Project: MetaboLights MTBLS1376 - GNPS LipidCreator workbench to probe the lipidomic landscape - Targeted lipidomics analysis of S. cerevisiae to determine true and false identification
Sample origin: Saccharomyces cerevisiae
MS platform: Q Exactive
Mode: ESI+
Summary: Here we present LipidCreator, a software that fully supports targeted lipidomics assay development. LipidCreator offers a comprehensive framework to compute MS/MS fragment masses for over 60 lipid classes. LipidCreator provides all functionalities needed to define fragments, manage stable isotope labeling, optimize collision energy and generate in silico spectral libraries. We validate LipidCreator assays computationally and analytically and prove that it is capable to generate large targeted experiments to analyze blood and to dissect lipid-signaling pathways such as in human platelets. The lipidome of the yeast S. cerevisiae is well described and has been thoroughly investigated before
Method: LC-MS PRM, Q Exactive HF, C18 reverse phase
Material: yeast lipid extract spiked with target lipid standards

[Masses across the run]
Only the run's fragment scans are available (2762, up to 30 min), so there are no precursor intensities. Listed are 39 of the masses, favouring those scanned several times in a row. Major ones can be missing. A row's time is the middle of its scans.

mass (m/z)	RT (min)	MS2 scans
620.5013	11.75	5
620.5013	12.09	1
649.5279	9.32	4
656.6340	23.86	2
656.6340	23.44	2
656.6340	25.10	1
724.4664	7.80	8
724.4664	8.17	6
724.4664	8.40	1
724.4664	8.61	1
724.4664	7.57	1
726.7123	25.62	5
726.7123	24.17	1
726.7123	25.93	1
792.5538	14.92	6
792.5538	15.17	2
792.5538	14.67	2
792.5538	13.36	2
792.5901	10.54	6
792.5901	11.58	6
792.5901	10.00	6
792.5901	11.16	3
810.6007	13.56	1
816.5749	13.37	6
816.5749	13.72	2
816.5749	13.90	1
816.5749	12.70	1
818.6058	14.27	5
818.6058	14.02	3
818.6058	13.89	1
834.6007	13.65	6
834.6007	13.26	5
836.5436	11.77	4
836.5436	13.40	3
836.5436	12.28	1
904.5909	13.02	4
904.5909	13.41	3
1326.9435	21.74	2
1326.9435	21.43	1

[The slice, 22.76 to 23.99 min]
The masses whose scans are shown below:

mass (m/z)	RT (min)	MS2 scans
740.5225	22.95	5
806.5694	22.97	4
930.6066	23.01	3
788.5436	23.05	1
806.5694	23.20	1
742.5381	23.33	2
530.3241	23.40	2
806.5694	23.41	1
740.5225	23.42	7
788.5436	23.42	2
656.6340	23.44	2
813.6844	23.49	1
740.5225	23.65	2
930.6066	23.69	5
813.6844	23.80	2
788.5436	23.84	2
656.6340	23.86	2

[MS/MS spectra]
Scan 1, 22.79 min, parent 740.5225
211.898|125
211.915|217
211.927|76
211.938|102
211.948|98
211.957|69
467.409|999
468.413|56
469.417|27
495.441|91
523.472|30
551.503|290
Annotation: Ion formula probably C41H75NO8P+. (p = 0.54).
Annotated peaks: 551.503 C35H67O4+ loss of C6H8NO4P; 495.441 C31H59O4+; 467.409 C29H55O4+

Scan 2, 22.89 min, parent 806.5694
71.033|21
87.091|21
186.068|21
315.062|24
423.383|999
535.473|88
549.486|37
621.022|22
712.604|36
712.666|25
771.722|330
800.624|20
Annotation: Ion formula probably C46H81NO8P+. (p = 0.72).
Annotated peaks: 535.473 C34H63O4+; 423.383 C27H51O3+

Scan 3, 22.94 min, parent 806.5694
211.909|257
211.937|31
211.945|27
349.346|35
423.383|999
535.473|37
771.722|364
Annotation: Ion formula probably C46H81NO8P+. (p = 0.72).
Annotated peaks: 423.383 C27H51O3+

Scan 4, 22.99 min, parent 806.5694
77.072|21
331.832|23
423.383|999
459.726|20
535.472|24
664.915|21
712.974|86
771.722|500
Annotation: Ion formula probably C46H81NO8P+. (p = 0.72). Likely class: Glycerophospholipids.
Annotated peaks: 423.383 C27H51O3+

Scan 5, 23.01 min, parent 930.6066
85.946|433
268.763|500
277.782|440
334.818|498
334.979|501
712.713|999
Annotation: Ion formula probably C49H89NO13P+.

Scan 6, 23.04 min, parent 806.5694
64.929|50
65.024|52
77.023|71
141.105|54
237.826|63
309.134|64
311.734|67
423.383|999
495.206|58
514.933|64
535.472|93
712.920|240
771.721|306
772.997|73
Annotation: Ion formula probably C46H81NO8P+. (p = 0.55).
Annotated peaks: 535.472 C34H63O4+; 423.383 C27H51O3+; 77.023 C2H5O3+; 65.024 CH5O3+

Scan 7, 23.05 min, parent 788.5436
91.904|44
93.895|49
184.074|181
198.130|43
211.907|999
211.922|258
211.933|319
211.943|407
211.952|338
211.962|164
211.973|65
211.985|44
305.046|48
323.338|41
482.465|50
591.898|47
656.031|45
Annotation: Ion formula probably C42H79NO10P+. Much of the strong signal is not assigned to this ion.

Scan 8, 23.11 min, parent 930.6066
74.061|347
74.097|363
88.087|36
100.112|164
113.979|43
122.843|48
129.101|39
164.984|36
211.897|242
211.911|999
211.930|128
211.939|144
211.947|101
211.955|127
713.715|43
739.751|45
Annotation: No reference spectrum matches. Formula: undetermined. Fragments with one fitting formula: 100.112 C6H14N+, 74.097 C4H12N+.

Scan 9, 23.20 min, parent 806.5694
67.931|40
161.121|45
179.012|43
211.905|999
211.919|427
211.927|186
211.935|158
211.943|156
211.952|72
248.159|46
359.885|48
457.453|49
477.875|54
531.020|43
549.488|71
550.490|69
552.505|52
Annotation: Ion formula probably C46H81NO8P+. Much of the strong signal is not assigned to this ion.

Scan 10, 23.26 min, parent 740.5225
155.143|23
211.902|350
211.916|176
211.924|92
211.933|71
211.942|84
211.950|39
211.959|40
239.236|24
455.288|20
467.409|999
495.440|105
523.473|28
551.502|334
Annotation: Ion formula probably C41H75NO8P+. (p = 0.54).
Annotated peaks: 551.502 C35H67O4+ loss of C6H8NO4P; 495.440 C31H59O4+; 467.409 C29H55O4+

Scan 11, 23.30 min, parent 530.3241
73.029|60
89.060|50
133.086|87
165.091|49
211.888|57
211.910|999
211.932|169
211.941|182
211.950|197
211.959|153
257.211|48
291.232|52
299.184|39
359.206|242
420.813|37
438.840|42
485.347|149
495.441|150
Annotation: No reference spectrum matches. Formula: undetermined. Fragments with one fitting formula: 133.086 C6H13O3+, 89.060 C4H9O2+.

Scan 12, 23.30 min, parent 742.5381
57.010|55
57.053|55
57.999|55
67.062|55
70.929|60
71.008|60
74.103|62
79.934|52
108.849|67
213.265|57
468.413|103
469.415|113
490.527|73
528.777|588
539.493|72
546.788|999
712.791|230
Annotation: Ion formula probably C41H77NO8P+. A better scan would help confirm this. Much of the strong signal is not assigned to this ion.

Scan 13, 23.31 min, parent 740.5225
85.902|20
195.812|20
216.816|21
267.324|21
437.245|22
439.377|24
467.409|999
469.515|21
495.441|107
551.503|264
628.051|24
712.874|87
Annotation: Ion formula probably C41H75NO8P+. A better scan would help confirm this. (p = 0.75).
Annotated peaks: 551.503 C35H67O4+ loss of C6H8NO4P; 495.441 C31H59O4+; 467.409 C29H55O4+

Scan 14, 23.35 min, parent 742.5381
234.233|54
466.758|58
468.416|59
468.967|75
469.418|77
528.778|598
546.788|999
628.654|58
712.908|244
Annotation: Ion formula probably C41H77NO8P+. A better scan would help confirm this. Much of the strong signal is not assigned to this ion.

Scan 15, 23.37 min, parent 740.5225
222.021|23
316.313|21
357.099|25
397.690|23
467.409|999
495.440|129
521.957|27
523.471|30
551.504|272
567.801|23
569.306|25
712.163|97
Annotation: Ion formula probably C41H75NO8P+. A better scan would help confirm this. (p = 0.75).
Annotated peaks: 551.504 C35H67O4+ loss of C6H8NO4P; 495.440 C31H59O4+; 467.409 C29H55O4+

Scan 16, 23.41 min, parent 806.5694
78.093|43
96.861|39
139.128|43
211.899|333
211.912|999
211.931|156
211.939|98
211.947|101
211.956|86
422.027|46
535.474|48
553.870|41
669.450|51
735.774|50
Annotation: Ion formula probably C46H81NO8P+. Much of the strong signal is not assigned to this ion.

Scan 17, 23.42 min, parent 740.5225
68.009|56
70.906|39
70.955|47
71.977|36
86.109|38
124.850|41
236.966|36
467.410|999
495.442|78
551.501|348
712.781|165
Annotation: Ion formula probably C41H75NO8P+. A better scan would help confirm this. (p = 0.75).
Annotated peaks: 495.442 C31H59O4+; 467.410 C29H55O4+

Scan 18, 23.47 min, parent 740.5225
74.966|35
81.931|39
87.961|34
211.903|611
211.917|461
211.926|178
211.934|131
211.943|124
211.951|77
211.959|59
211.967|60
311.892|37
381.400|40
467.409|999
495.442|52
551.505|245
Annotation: Ion formula probably C41H75NO8P+. Much of the strong signal is not assigned to this ion.

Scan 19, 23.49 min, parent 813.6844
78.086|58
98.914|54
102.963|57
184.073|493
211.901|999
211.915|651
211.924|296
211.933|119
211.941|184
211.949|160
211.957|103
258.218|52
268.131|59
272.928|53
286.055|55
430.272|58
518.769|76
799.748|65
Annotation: The ion is C47H94N2O6P+. Much of the strong signal is not assigned to this ion.

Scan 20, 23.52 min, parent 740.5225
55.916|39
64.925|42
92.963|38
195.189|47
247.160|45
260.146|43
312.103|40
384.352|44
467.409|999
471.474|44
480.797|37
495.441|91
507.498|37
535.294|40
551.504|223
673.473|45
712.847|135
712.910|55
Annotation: Ion formula probably C41H75NO8P+. A better scan would help confirm this. (p = 0.75).
Annotated peaks: 551.504 C35H67O4+ loss of C6H8NO4P; 495.441 C31H59O4+; 467.409 C29H55O4+

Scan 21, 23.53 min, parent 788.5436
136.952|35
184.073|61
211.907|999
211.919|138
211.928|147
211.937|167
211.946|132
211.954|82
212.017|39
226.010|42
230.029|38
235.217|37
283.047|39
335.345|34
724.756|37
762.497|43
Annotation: Ion formula probably C42H79NO10P+. Much of the strong signal is not assigned to this ion.

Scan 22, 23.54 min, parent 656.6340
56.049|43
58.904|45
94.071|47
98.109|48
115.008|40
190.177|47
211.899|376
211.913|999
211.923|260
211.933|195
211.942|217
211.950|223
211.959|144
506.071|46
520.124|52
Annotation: Likely inorganic or metal-containing ion. (p = 0.80)

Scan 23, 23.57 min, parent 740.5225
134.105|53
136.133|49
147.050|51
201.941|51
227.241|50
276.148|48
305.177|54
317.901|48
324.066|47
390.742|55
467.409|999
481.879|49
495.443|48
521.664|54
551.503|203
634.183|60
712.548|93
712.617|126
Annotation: Ion formula probably C41H75NO8P+. A better scan would help confirm this. (p = 0.75).
Annotated peaks: 551.503 C35H67O4+ loss of C6H8NO4P; 495.443 C31H59O4+; 467.409 C29H55O4+

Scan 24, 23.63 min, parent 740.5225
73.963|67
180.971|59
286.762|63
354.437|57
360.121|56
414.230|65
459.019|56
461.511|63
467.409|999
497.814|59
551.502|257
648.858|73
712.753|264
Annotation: Ion formula probably C41H75NO8P+. (p = 0.55).
Annotated peaks: 467.409 C29H55O4+; 360.121 C15H23NO7P+

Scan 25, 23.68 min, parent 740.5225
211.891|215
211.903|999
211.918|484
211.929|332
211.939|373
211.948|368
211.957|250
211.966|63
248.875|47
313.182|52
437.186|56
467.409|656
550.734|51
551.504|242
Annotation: Ion formula probably C41H75NO8P+. A better scan would help confirm this. Much of the strong signal is not assigned to this ion.

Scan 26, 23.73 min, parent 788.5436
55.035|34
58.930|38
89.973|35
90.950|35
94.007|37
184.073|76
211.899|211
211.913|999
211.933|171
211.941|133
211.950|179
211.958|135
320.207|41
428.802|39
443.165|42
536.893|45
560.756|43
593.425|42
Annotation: Ion formula probably C42H79NO10P+. Much of the strong signal is not assigned to this ion.

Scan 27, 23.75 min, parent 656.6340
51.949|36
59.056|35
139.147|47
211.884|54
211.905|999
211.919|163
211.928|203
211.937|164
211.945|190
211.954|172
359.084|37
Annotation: Likely inorganic or metal-containing ion. (p = 0.80)

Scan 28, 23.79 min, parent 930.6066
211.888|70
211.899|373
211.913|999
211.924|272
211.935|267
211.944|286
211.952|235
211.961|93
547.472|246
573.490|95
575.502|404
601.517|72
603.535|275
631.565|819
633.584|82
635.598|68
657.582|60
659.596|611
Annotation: Ion formula probably C49H89NO13P+.

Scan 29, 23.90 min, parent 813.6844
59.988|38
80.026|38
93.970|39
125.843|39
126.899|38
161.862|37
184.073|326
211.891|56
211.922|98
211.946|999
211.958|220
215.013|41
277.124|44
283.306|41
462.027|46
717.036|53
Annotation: The ion is C47H94N2O6P+. A better scan would help confirm this. Much of the strong signal is not assigned to this ion.

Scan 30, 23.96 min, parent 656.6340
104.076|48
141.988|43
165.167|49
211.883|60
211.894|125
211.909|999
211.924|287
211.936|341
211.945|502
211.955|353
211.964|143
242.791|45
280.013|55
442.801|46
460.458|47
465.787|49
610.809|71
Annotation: Likely inorganic or metal-containing ion. (p = 0.80)

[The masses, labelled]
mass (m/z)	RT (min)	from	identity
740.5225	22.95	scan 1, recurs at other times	tentatively C41H75NO8P+ (perhaps background, or a peak's tail)
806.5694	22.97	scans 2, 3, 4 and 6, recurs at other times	tentatively C46H81NO8P+ (perhaps background, or a peak's tail)
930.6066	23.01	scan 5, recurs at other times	tentatively C49H89NO13P+ (perhaps background, or a peak's tail)
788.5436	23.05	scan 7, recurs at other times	tentatively C42H79NO10P+ (the spectrum may be mixed) (perhaps background, or a peak's tail)
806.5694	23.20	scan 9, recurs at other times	tentatively C46H81NO8P+ (the spectrum may be mixed) (perhaps background, or a peak's tail)
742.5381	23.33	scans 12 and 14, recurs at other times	tentatively C41H77NO8P+ (the spectrum may be mixed) (perhaps background, or a peak's tail)
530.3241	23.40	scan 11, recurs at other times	unassigned (perhaps background, or a peak's tail)
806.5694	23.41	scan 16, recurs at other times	tentatively C46H81NO8P+ (the spectrum may be mixed) (perhaps background, or a peak's tail)
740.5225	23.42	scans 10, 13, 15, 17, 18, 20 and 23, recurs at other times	tentatively C41H75NO8P+ (perhaps background, or a peak's tail)
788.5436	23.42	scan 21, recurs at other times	tentatively C42H79NO10P+ (the spectrum may be mixed) (perhaps background, or a peak's tail)
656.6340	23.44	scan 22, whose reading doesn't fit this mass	unassigned
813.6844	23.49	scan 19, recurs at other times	probably C47H94N2O6P+ (the spectrum may be mixed) (perhaps background, or a peak's tail)
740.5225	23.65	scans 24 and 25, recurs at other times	tentatively C41H75NO8P+ (perhaps background, or a peak's tail)
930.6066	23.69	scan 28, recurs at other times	tentatively C49H89NO13P+ (perhaps background, or a peak's tail)
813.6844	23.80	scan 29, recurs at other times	probably C47H94N2O6P+ (the spectrum may be mixed) (perhaps background, or a peak's tail)
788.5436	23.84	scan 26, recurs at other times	tentatively C42H79NO10P+ (the spectrum may be mixed) (perhaps background, or a peak's tail)
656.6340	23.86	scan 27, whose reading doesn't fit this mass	unassigned